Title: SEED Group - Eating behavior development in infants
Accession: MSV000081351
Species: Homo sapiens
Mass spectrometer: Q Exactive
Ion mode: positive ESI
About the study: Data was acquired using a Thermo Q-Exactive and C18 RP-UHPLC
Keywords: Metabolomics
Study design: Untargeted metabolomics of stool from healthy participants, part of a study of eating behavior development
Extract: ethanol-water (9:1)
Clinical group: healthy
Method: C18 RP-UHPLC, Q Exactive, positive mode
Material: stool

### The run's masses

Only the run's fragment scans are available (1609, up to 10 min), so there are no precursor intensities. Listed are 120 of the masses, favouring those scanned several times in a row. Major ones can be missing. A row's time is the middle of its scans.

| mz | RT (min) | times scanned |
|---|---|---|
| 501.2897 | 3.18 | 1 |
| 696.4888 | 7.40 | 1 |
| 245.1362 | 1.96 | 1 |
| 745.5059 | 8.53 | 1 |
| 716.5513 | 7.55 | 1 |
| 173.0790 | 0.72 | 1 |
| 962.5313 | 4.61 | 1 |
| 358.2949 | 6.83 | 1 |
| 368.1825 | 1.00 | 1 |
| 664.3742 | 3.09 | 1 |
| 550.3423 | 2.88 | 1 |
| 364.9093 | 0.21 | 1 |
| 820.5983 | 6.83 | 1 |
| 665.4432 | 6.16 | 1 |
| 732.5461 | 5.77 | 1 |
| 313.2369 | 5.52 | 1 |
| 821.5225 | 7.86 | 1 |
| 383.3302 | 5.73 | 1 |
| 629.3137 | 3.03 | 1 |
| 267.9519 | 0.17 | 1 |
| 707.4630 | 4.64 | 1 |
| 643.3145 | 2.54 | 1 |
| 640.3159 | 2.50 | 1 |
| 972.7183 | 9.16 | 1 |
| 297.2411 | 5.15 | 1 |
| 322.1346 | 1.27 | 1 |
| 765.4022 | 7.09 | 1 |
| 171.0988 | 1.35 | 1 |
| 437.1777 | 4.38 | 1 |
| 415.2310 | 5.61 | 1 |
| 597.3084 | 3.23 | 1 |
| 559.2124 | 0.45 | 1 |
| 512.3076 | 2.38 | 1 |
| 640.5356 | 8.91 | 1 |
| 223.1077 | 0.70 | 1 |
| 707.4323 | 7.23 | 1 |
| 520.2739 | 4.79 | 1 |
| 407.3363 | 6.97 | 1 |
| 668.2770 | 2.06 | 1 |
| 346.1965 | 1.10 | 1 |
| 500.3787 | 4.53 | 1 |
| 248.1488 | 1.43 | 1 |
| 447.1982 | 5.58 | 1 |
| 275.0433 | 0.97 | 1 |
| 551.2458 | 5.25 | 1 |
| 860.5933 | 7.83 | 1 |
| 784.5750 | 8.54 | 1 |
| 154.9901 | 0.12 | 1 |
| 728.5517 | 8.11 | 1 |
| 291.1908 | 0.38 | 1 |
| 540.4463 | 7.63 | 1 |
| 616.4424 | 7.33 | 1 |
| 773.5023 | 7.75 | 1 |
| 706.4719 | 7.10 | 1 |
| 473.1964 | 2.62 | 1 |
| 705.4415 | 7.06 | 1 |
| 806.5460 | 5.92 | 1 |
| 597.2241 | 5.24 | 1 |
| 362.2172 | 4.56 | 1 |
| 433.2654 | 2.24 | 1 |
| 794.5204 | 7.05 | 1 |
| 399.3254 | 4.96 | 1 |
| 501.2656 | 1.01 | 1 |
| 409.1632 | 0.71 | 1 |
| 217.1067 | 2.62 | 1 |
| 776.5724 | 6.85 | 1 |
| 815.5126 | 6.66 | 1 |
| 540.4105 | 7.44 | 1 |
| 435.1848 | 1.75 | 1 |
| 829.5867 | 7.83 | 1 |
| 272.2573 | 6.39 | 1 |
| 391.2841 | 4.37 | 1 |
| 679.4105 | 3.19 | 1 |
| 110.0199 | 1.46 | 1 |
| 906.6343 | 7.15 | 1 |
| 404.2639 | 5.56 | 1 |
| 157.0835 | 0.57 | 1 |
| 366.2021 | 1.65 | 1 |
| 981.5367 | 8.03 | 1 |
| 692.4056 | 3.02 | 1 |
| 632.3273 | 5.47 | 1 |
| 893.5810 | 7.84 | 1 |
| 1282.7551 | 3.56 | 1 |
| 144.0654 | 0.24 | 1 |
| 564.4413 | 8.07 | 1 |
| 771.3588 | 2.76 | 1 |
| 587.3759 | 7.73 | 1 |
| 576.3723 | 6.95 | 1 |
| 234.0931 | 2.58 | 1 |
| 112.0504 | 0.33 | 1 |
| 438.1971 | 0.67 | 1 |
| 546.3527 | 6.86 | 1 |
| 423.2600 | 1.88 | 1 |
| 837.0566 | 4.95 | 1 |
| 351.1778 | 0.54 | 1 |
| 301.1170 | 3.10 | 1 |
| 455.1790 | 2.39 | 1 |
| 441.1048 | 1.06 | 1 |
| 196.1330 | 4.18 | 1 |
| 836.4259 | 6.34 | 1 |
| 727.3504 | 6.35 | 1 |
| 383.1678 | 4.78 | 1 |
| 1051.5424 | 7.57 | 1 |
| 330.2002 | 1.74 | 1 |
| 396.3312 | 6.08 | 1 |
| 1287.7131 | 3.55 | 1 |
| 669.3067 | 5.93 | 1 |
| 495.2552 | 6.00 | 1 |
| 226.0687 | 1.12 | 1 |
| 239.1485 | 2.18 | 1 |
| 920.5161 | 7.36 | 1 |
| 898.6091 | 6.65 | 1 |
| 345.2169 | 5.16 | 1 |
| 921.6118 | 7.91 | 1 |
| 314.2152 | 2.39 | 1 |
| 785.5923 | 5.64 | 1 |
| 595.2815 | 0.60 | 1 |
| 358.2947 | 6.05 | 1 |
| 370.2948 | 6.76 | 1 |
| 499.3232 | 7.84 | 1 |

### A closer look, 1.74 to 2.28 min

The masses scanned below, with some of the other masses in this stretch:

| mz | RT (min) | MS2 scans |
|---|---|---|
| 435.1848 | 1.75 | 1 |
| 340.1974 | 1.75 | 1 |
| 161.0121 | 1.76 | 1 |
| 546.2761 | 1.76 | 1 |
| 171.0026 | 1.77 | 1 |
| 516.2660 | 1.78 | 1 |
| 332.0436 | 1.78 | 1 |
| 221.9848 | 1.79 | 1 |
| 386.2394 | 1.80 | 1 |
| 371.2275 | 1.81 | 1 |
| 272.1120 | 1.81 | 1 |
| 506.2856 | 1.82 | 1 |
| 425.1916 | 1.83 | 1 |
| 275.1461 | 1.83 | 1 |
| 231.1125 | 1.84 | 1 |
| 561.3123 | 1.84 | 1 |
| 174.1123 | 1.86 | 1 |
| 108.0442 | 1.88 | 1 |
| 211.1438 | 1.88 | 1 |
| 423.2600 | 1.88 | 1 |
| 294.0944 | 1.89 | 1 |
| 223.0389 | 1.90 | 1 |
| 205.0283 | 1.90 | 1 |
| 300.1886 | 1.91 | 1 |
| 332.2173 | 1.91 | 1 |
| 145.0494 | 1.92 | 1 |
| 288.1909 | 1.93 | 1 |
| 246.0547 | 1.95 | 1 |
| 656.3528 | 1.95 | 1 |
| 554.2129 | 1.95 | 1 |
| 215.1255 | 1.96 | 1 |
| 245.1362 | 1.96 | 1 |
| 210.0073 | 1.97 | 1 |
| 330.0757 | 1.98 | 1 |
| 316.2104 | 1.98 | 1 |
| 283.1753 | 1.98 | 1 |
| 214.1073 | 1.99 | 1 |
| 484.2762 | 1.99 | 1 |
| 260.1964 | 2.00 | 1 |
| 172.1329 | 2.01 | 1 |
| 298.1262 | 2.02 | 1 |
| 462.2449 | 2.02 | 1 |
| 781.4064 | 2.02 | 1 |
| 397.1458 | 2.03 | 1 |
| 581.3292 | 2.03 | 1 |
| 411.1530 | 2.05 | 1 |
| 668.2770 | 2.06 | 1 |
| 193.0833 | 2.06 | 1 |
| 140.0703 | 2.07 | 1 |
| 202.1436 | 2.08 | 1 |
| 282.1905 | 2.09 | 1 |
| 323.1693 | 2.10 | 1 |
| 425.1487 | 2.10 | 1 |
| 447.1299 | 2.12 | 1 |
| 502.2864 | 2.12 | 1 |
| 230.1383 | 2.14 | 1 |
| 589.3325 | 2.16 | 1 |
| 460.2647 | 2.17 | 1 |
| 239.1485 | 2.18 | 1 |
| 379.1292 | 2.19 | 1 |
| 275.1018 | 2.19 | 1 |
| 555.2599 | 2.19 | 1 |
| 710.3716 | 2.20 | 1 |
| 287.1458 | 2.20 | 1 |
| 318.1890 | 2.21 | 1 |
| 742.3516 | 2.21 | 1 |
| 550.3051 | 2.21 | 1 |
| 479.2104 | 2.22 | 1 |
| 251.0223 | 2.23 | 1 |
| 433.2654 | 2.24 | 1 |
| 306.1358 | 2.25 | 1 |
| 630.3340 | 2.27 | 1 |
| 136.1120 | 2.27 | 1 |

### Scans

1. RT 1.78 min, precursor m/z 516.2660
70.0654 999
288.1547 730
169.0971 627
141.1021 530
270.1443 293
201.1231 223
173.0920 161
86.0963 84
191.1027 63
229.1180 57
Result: Likely formula C22H37N5O9 ([M+H]+, ion C22H38N5O9+). Confidence 1.00. Class: Polypeptides.
Possible structures for C22H37N5O9 [M+H]+ (probability): CC(C)CC(NC(=O)C(N)CC(=O)O)C(=O)N1CCCC1C(=O)NC(C)C(=O)NC(C(=O)O)C(C)O (in silico) (0.06); CCC(C)C(NC(=O)C(N)CC(=O)O)C(=O)N1CCCC1C(=O)NC(C)C(=O)NC(C(=O)O)C(C)O (in silico) (0.05); other (0.89)
Fragment ions: 70.0654 = C4H8N+; 86.0963 = C5H12N+; 141.1021 = C7H13N2O+; 169.0971 = C8H13N2O2+; 173.0920 = C7H13N2O3+; 191.1027 = C7H15N2O4+; 201.1231 = C9H17N2O3+; 229.1180 = C10H17N2O4+; 270.1443 = C12H20N3O4+; 288.1547 = C12H22N3O5+

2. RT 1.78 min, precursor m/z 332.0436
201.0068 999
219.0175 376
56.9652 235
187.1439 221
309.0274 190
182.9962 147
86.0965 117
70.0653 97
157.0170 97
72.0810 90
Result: Fragments with one fitting formula: 86.0965 C5H12N+, 72.0810 C4H10N+, 70.0653 C4H8N+. No formula scored well. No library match.

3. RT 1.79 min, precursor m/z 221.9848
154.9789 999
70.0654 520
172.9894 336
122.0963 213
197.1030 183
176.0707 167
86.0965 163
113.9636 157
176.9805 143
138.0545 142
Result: No formula scored well. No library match.

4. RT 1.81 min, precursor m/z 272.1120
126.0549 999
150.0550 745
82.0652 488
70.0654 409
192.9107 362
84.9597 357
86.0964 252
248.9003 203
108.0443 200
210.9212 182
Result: Likely formula C12H17NO6 ([M+H]+, ion C12H18NO6+). Confidence 0.98.
Fragment ions: 70.0654 = C4H8N+; 82.0652 = C5H8N+; 86.0964 = C5H12N+; 108.0443 = C6H6NO+; 126.0549 = C6H8NO2+; 150.0550 = C8H8NO2+

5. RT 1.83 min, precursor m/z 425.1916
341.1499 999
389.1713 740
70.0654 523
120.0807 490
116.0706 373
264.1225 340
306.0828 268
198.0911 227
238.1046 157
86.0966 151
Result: Likely formula C20H28N2O8 ([M+H]+, ion C20H29N2O8+). Confidence 0.92. Class: Carboxylic acids and derivatives.
Possible structures for C20H28N2O8 [M+H]+ (probability): O=C(CNC(Cc1ccccc1)C(=O)N1CCCC1C(=O)O)C(O)C(O)C(O)CO (in silico) (0.13); O=C(O)C1CCCN1C(=O)C(Cc1ccccc1)NCC1(O)OC(CO)C(O)C1O (in silico) (0.04); other (0.83)
Fragment ions: 70.0654 = C4H8N+; 86.0966 = C5H12N+; 116.0706 = C5H10NO2+; 120.0807 = C8H10N+; 198.0911 = C13H12NO+; 264.1225 = C14H18NO4+; 341.1499 = C19H21N2O4+; 389.1713 = C20H25N2O6+

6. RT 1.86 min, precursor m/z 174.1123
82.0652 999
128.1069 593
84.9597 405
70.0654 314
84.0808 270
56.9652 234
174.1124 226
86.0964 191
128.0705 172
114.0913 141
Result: Likely formula C8H15NO3 ([M+H]+, ion C8H16NO3+). Confidence 0.96.
Fragment ions: 70.0654 = C4H8N+; 82.0652 = C5H8N+; 84.0808 = C5H10N+; 86.0964 = C5H12N+; 114.0913 = C6H12NO+; 128.0705 = C6H10NO2+; 128.1069 = C7H14NO+; 174.1124 = C8H16NO3+ precursor

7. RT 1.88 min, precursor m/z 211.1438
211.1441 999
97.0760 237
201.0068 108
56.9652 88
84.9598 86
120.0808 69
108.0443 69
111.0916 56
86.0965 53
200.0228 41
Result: The ion is C11H19N2O2+. Confidence 1.00.
Fragment ions: 86.0965 = C5H12N+; 97.0760 = C5H9N2+; 108.0443 = C6H6NO+; 111.0916 = C6H11N2+; 120.0808 = C8H10N+; 211.1441 = C11H19N2O2+ precursor

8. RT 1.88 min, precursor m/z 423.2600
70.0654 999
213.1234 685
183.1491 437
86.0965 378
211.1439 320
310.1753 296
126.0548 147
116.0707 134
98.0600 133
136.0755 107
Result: Likely formula C21H34N4O5 ([M+H]+, ion C21H35N4O5+). Confidence 0.99. Class: Polypeptides.
Possible structures for C21H34N4O5 [M+H]+ (probability): CC(C)CC(N)C(=O)N1CCCC1C(=O)N1CCCC1C(=O)N1CCCC1C(=O)O (in silico) (0.12); CCC(C)C(N)C(=O)N1CCCC1C(=O)N1CCCC1C(=O)N1CCCC1C(=O)O (in silico) (0.09); other (0.79)
Fragment ions: 70.0654 = C4H8N+; 86.0965 = C5H12N+; 98.0600 = C5H8NO+; 116.0707 = C5H10NO2+; 126.0548 = C6H8NO2+; 136.0755 = C8H10NO+; 183.1491 = C10H19N2O+; 211.1439 = C11H19N2O2+; 213.1234 = C10H17N2O3+; 310.1753 = C15H24N3O4+

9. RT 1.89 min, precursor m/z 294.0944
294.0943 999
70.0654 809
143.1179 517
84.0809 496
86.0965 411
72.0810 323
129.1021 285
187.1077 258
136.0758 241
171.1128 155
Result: Comes out with scan 4, and the two masses fit one molecule, C12H17NO6, as [M+H]+ there and [M+Na]+ here. The ion is then C12H17NNaO6+.
Fragment ions: 70.0654 = C4H8N+; 72.0810 = C4H10N+; 84.0809 = C5H10N+; 86.0965 = C5H12N+; 136.0758 = C8H10NO+; 294.0943 = C12H17NNaO6+ precursor

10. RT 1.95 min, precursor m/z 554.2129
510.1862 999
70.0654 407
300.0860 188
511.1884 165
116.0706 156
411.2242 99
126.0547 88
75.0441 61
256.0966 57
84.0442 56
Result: Fragments with one fitting formula: 126.0547 C6H8NO2+, 116.0706 C5H10NO2+, 84.0442 C4H6NO+, 75.0441 C3H7O2+, 70.0654 C4H8N+. Candidate ion formulas, none certain: C28H32N3O9+, score 0.12. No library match.

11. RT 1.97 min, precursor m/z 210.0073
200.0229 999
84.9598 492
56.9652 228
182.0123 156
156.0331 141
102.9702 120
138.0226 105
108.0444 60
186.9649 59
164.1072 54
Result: Precursor loses CO to 182.0123. No formula scored well. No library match.

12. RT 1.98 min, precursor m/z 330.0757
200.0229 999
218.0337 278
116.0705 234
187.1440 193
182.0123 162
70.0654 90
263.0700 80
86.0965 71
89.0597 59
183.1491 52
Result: Fragments with one fitting formula: 116.0705 C5H10NO2+, 89.0597 C4H9O2+, 86.0965 C5H12N+, 70.0654 C4H8N+. No formula scored well. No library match.

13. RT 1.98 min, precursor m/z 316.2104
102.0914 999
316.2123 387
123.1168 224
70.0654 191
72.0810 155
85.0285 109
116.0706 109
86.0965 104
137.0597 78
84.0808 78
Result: Likely formula C16H29NO5 ([M+H]+, ion C16H30NO5+). Confidence 0.93. Class: Fatty Acyls.
Possible structures for C16H29NO5 [M+H]+ (probability): COC(=O)CCC(=O)OCCN1C(C)(C)CC(O)CC1(C)C (0.10); CC1(C)CC(OC(=O)CCCC(=O)O)CC(C)(C)N1CCO (in silico) (0.04); COC(=O)CCC(=O)OC1CC(C)(C)N(CCO)C(C)(C)C1 (in silico) (0.04); other (0.82)
Fragment ions: 70.0654 = C4H8N+; 72.0810 = C4H10N+; 84.0808 = C5H10N+; 85.0285 = C4H5O2+; 86.0965 = C5H12N+; 102.0914 = C5H12NO+; 116.0706 = C5H10NO2+; 123.1168 = C9H15+; 137.0597 = C8H9O2+; 316.2123 = C16H30NO5+ precursor

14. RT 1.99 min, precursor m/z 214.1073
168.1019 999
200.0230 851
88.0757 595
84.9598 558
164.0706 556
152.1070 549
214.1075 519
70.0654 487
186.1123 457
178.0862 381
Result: The ion is C10H16NO4+. Confidence 1.00.
Fragment ions: 70.0654 = C4H8N+; 88.0757 = C4H10NO+; 152.1070 = C9H14NO+; 164.0706 = C9H10NO2+; 168.1019 = C9H14NO2+; 178.0862 = C10H12NO2+; 186.1123 = C9H16NO3+; 214.1075 = C10H16NO4+ precursor

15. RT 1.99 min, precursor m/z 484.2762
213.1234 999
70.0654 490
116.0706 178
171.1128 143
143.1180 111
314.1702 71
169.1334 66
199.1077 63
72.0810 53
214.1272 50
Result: Likely formula C22H37N5O7 ([M+H]+, ion C22H38N5O7+). Confidence 0.99. Class: Polypeptides.
Possible structures for C22H37N5O7 [M+H]+ (probability): CC(N)C(=O)NC(C(=O)NC(C(=O)N1CCCC1C(=O)N1CCCC1C(=O)O)C(C)O)C(C)C (in silico) (0.16); other (0.84)
Fragment ions: 70.0654 = C4H8N+; 72.0810 = C4H10N+; 116.0706 = C5H10NO2+; 143.1180 = C7H15N2O+; 169.1334 = C9H17N2O+; 171.1128 = C8H15N2O2+; 199.1077 = C9H15N2O3+; 213.1234 = C10H17N2O3+; 314.1702 = C14H24N3O5+

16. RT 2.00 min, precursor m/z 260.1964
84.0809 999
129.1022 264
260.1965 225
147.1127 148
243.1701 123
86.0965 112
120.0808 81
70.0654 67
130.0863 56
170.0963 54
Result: [M+H]+ of C12H25N3O3. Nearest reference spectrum H-Lys-Leu-OH, CC(C)CC(NC(=O)C(N)CCCCN)C(=O)O; the fit is partial, so an isomer is as likely. Ambiguous: Lysyl-Isoleucine (CCC(C)C(NC(=O)C(N)CCCCN)C(=O)O) fits too. Class: Organic acids and derivatives > Carboxylic acids and derivatives.
Fragment ions: 84.0809 = C5H10N+; 86.0965 = C5H12N+; 120.0808 = C8H10N+; 129.1022 = C6H13N2O+; 130.0863 = C6H12NO2+; 147.1127 = C6H15N2O2+; 243.1701 = C12H23N2O3+; 260.1965 = C12H26N3O3+ precursor

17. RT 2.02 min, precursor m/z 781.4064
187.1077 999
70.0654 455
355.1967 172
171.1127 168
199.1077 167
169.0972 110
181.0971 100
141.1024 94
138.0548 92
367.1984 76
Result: Tentative composition C35H57N8O12+. Confidence 0.51.
Fragment ions: 70.0654 = C4H8N+; 138.0548 = C7H8NO2+; 141.1024 = C7H13N2O+; 169.0972 = C8H13N2O2+; 171.1127 = C8H15N2O2+; 181.0971 = C9H13N2O2+; 187.1077 = C8H15N2O3+; 199.1077 = C9H15N2O3+

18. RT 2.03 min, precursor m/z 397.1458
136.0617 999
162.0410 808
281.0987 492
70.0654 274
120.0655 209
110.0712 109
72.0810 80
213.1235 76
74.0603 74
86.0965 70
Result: Likely formula C15H20N6O7 ([M+H]+, ion C15H21N6O7+). Confidence 0.98. Class: Purine nucleosides.
Possible structures for C15H20N6O7 [M+H]+ (probability): CC(O)C(NC(=O)Nc1ncnc2c1ncn2C1CC(O)C(CO)O1)C(=O)O (in silico) (0.22); other (0.78)
Fragment ions: 70.0654 = C4H8N+; 72.0810 = C4H10N+; 74.0603 = C3H8NO+; 86.0965 = C5H12N+; 110.0712 = C5H8N3+; 120.0655 = C4H10NO3+; 136.0617 = C5H6N5+; 162.0410 = C6H4N5O+; 213.1235 = C10H17N2O3+; 281.0987 = C10H13N6O4+

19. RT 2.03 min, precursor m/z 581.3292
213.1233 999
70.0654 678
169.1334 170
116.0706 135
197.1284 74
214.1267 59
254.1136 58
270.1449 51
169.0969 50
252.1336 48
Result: Likely formula C27H44N6O8 ([M+H]+, ion C27H45N6O8+). Confidence 0.98. Class: Polypeptides.
Fragment ions: 70.0654 = C4H8N+; 116.0706 = C5H10NO2+; 169.0969 = C8H13N2O2+; 169.1334 = C9H17N2O+; 197.1284 = C10H17N2O2+; 213.1233 = C10H17N2O3+; 252.1336 = C12H18N3O3+; 254.1136 = C11H16N3O4+; 270.1449 = C12H20N3O4+

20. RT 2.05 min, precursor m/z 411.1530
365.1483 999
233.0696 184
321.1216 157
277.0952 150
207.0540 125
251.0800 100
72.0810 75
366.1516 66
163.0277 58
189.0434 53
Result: Precursor loses CH2O2 to 365.1483. Fragments with one fitting formula: 72.0810 C4H10N+. No formula scored well. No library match.

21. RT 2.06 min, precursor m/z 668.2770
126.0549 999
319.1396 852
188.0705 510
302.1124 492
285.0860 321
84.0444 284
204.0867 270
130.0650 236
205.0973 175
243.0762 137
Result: Likely formula C29H41N5O13 ([M+H]+, ion C29H42N5O13+). Confidence 0.92.
Fragment ions: 84.0444 = C4H6NO+; 126.0549 = C6H8NO2+; 130.0650 = C9H8N+; 188.0705 = C11H10NO2+; 204.0867 = C8H14NO5+; 205.0973 = C11H13N2O2+; 243.0762 = C13H11N2O3+; 285.0860 = C15H13N2O4+; 302.1124 = C15H16N3O4+

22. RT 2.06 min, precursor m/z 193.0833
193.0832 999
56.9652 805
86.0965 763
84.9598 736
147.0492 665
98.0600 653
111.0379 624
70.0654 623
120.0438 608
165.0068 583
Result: Fragments with one fitting formula: 98.0600 C5H8NO+, 86.0965 C5H12N+, 70.0654 C4H8N+. No formula scored well. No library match.

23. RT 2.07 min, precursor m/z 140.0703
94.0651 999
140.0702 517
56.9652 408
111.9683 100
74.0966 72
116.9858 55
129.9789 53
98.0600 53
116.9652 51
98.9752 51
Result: Likely formula C7H9NO2 ([M+H]+, ion C7H10NO2+). Confidence 0.95.
Fragment ions: 94.0651 = C6H8N+; 98.0600 = C5H8NO+; 140.0702 = C7H10NO2+ precursor

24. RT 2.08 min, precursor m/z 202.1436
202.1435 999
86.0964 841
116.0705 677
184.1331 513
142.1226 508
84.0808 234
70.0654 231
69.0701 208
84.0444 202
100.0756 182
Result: The ion is C10H20NO3+. Confidence 0.99.
Fragment ions: 69.0701 = C5H9+; 70.0654 = C4H8N+; 84.0444 = C4H6NO+; 84.0808 = C5H10N+; 86.0964 = C5H12N+; 100.0756 = C5H10NO+; 116.0705 = C5H10NO2+; 142.1226 = C8H16NO+; 184.1331 = C10H18NO2+; 202.1435 = C10H20NO3+ precursor

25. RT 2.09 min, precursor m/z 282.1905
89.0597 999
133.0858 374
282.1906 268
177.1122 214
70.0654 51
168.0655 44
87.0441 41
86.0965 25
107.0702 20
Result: [M+NH4]+ of C12H24O6, probably 18-Crown-6, C1COCCOCCOCCOCCOCCO1. Confidence 0.79. Class: Organooxygen compounds.
Possible structures for C12H24O6 [M+NH4]+ (probability): 18-Crown-6, C1COCCOCCOCCOCCOCCO1 (0.79); other (0.21)
Fragment ions: 87.0441 = C4H7O2+; 89.0597 = C4H9O2+; 177.1122 = C8H17O4+; 282.1906 = C12H28NO6+ precursor

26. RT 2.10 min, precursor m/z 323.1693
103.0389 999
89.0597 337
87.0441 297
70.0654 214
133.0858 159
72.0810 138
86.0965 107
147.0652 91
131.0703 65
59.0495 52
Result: Fragments with one fitting formula: 147.0652 C6H11O4+, 131.0703 C6H11O3+, 103.0389 C4H7O3+, 89.0597 C4H9O2+, 87.0441 C4H7O2+, 86.0965 C5H12N+, 72.0810 C4H10N+, 70.0654 C4H8N+, 59.0495 C3H7O+. No formula scored well. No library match.

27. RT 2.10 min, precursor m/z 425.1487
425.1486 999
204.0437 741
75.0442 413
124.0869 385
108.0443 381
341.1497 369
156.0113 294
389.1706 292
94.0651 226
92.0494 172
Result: Likely formula C18H24N4O6S ([M+H]+, ion C18H25N4O6S+). Confidence 0.88.
Possible structures for C18H24N4O6S [M+H]+ (probability): Cc1cc(C)nc(NS(=O)(=O)c2ccc(NC3OC(C)C(O)C(O)C3O)cc2)n1 (in silico) (0.21); other (0.79)
Fragment ions: 75.0442 = C3H7O2+; 92.0494 = C6H6N+; 94.0651 = C6H8N+; 108.0443 = C6H6NO+; 124.0869 = C6H10N3+; 156.0113 = C6H6NO2S+; 425.1486 = C18H25N4O6S+ precursor

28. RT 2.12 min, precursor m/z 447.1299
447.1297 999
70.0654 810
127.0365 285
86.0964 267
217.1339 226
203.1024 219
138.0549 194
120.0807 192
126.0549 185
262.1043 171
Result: Elutes with scan 27, and the two masses fit one molecule, C18H24N4O6S, as [M+H]+ there and [M+Na]+ here. That would make the ion C18H24N4NaO6S+.
Fragment ions: 70.0654 = C4H8N+; 86.0964 = C5H12N+; 120.0807 = C8H10N+; 126.0549 = C6H8NO2+; 127.0365 = C4H8NaO3+; 138.0549 = C7H8NO2+; 203.1024 = C8H15N2O4+; 217.1339 = C13H17N2O+; 447.1297 = C18H24N4NaO6S+ precursor

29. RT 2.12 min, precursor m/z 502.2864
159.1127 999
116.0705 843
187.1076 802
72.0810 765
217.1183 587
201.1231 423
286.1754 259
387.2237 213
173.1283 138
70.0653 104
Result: Tentatively CC(C)C(NC(=O)C(N)CO)C(=O)NC(C(=O)NC(C(=O)N1CCCC1C(=O)O)C(C)O)C(C)C or a related isomer (C22H39N5O8, [M+H]+). Confidence 0.51.
Possible structures for C22H39N5O8 [M+H]+ (probability): CC(C)C(NC(=O)C(N)CO)C(=O)NC(C(=O)NC(C(=O)N1CCCC1C(=O)O)C(C)O)C(C)C (0.16); other (0.84)
Fragment ions: 70.0653 = C4H8N+; 72.0810 = C4H10N+; 116.0705 = C5H10NO2+; 159.1127 = C7H15N2O2+; 173.1283 = C8H17N2O2+; 187.1076 = C8H15N2O3+; 201.1231 = C9H17N2O3+; 217.1183 = C9H17N2O4+; 286.1754 = C13H24N3O4+; 387.2237 = C17H31N4O6+

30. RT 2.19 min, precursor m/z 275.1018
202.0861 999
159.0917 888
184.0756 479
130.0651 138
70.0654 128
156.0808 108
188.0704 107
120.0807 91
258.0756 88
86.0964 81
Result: Formula only (level 4): C14H14N2O4, [M+H]+.
Fragment ions: 70.0654 = C4H8N+; 120.0807 = C8H10N+; 130.0651 = C9H8N+; 156.0808 = C11H10N+; 159.0917 = C10H11N2+; 184.0756 = C12H10NO+; 188.0704 = C11H10NO2+; 202.0861 = C12H12NO2+; 258.0756 = C14H12NO4+

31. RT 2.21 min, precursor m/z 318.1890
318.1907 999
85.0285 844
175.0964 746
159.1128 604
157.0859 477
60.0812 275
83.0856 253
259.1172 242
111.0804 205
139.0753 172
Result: [M+H]+ of CAR 8:1;O2, C15H27NO6 (rule-based lipid annotation).
Fragment ions: 60.0812 = C3H10N+; 83.0856 = C6H11+; 85.0285 = C4H5O2+; 111.0804 = C7H11O+; 139.0753 = C8H11O2+; 157.0859 = C8H13O3+; 175.0964 = C8H15O4+; 259.1172 = C12H19O6+; 318.1907 = C15H28NO6+ precursor

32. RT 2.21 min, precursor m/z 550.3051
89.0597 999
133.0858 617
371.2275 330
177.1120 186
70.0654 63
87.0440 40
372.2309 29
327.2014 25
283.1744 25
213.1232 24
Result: Likely formula C22H44O14 ([M+NH4]+, ion C22H48NO14+). Confidence 0.99. Class: Organooxygen compounds.
Possible structures for C22H44O14 [M+NH4]+ (probability): OCCOCCOCCOCCOCCOCCOCCOCCOC1OC(CO)C(O)C(O)C1O (in silico) (0.20); other (0.80)
Fragment ions: 87.0440 = C4H7O2+; 89.0597 = C4H9O2+; 177.1120 = C8H17O4+; 371.2275 = C16H35O9+

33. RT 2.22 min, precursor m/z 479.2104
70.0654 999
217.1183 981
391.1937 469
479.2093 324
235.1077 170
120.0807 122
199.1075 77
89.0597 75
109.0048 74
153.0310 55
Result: Likely formula C22H30N4O8 ([M+H]+, ion C22H31N4O8+). Confidence 0.99.
Possible structures for C22H30N4O8 [M+H]+ (probability): CC(O)C(NC(=O)C1CCCN1C(=O)C(Cc1ccccc1)NC(=O)C(N)CC(=O)O)C(=O)O (in silico) (0.18); other (0.82)
Fragment ions: 70.0654 = C4H8N+; 89.0597 = C4H9O2+; 120.0807 = C8H10N+; 199.1075 = C9H15N2O3+; 217.1183 = C9H17N2O4+; 235.1077 = C12H15N2O3+; 479.2093 = C22H31N4O8+ precursor

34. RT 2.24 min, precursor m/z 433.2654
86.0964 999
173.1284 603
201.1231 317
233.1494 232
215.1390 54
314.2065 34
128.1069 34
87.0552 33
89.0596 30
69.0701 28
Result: Likely formula C19H36N4O7 ([M+H]+, ion C19H37N4O7+). Confidence 0.98.
Fragment ions: 86.0964 = C5H12N+; 173.1284 = C8H17N2O2+; 201.1231 = C9H17N2O3+; 215.1390 = C10H19N2O3+; 233.1494 = C10H21N2O4+

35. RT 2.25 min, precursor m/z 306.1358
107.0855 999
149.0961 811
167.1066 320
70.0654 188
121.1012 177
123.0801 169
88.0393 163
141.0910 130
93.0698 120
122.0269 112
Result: Likely formula C13H23NO5S ([M+H]+, ion C13H24NO5S+). Confidence 0.92. Class: Carboxylic acids and derivatives.
Fragment ions: 70.0654 = C4H8N+; 88.0393 = C3H6NO2+; 93.0698 = C7H9+; 107.0855 = C8H11+; 121.1012 = C9H13+; 122.0269 = C3H8NO2S+; 123.0801 = C8H11O+; 141.0910 = C8H13O2+; 149.0961 = C10H13O+; 167.1066 = C10H15O2+

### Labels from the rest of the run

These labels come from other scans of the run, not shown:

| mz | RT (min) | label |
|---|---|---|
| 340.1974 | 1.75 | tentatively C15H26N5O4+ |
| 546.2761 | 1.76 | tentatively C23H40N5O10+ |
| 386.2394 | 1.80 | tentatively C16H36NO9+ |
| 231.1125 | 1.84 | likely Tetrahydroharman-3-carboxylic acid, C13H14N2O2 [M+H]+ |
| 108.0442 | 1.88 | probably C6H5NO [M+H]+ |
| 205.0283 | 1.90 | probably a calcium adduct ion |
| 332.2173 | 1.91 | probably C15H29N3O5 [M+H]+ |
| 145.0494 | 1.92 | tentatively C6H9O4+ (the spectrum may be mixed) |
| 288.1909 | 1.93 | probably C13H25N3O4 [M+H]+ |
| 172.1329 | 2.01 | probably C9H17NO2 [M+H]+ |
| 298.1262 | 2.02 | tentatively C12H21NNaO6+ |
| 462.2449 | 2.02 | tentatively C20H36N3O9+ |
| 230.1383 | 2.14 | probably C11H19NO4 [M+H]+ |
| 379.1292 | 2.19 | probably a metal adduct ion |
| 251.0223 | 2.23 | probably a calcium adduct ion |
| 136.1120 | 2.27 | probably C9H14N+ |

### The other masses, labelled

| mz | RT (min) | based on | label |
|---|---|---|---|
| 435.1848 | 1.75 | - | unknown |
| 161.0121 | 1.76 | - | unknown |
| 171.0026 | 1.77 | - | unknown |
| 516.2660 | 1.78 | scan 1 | probably C22H37N5O9 [M+H]+ |
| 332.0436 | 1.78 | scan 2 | unknown |
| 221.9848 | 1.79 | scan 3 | unknown |
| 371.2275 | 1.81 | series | probably an ethoxylated polymer, in a series 44.026 Da apart in neutral mass |
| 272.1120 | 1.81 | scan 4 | probably C12H17NO6 [M+H]+ |
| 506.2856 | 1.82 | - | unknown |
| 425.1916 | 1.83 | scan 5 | probably C20H28N2O8 [M+H]+ |
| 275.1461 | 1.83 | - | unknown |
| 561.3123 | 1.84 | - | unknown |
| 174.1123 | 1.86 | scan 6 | probably C8H15NO3 [M+H]+ |
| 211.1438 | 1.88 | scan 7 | C11H19N2O2+ |
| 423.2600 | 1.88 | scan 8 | probably C21H34N4O5 [M+H]+ |
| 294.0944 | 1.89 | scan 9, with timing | probably [M+Na]+ of the molecule that gives 272.1120 (C12H17NO6) |
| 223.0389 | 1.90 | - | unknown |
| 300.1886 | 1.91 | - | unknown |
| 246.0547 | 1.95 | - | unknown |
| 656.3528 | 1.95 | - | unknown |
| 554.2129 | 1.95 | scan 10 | unknown |
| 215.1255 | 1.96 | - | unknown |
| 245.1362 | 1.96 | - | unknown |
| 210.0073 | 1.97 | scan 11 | unknown |
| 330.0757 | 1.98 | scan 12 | unknown |
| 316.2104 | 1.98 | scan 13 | probably C16H29NO5 [M+H]+ |
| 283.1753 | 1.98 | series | probably an ethoxylated polymer, in a series 44.026 Da apart in neutral mass |
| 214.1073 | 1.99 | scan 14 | C10H16NO4+ |
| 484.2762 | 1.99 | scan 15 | probably C22H37N5O7 [M+H]+ |
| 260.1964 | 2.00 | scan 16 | tentatively H-Lys-Leu-OH or an isomer, C12H25N3O3 [M+H]+ |
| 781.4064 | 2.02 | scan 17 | tentatively C35H57N8O12+ |
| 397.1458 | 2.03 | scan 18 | probably C15H20N6O7 [M+H]+ |
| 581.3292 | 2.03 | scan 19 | probably C27H44N6O8 [M+H]+ |
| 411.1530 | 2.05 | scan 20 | unknown |
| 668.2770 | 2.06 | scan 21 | probably C29H41N5O13 [M+H]+ |
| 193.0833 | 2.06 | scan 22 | unknown |
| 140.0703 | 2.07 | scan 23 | probably C7H9NO2 [M+H]+ |
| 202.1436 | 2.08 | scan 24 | C10H20NO3+ |
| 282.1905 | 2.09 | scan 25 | likely 18-Crown-6, C12H24O6 [M+NH4]+, usually a lab contaminant |
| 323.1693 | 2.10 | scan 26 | unknown |
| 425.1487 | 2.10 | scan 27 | probably C18H24N4O6S [M+H]+ |
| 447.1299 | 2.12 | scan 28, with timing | probably [M+Na]+ of the molecule that gives 425.1487 (C18H24N4O6S) |
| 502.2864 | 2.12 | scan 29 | tentatively CC(C)C(NC(=O)C(N)CO)C(=O)NC(C(=O)NC(C(=O)N1CCCC1C(=O)O)C(C)O)C(C)C or an isomer, C22H39N5O8 [M+H]+ |
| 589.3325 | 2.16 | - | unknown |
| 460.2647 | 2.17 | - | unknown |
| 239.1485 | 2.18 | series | probably an ethoxylated polymer, in a series 44.026 Da apart in neutral mass |
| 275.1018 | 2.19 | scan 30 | probably C14H14N2O4 [M+H]+ |
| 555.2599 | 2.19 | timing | probably [M+Na]+ of the molecule that gives 550.3051 (C22H44O14), in a PEG-type series, so probably a contaminant |
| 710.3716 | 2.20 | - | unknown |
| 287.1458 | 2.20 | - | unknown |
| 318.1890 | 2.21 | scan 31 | CAR 8:1;O2, C15H27NO6 [M+H]+ |
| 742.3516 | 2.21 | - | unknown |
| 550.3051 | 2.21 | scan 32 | probably C22H44O14 [M+NH4]+, in a PEG-type series, so probably a contaminant |
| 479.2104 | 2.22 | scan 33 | probably C22H30N4O8 [M+H]+ |
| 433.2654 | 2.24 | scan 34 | probably C19H36N4O7 [M+H]+ |
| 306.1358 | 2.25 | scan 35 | probably C13H23NO5S [M+H]+ |
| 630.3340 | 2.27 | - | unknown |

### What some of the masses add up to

- At 1.81 min, 2 masses probably come from one molecule, C12H17NO6: 272.1120 [M+H]+ and 294.0944 [M+Na]+.
- At 2.10 min, 2 masses probably come from one molecule, C18H24N4O6S: 425.1487 [M+H]+ and 447.1299 [M+Na]+.
- At 2.21 min, 2 masses probably come from one molecule, C22H44O14, in a PEG-type series, so probably a contaminant: 550.3051 [M+NH4]+ and 555.2599 [M+Na]+.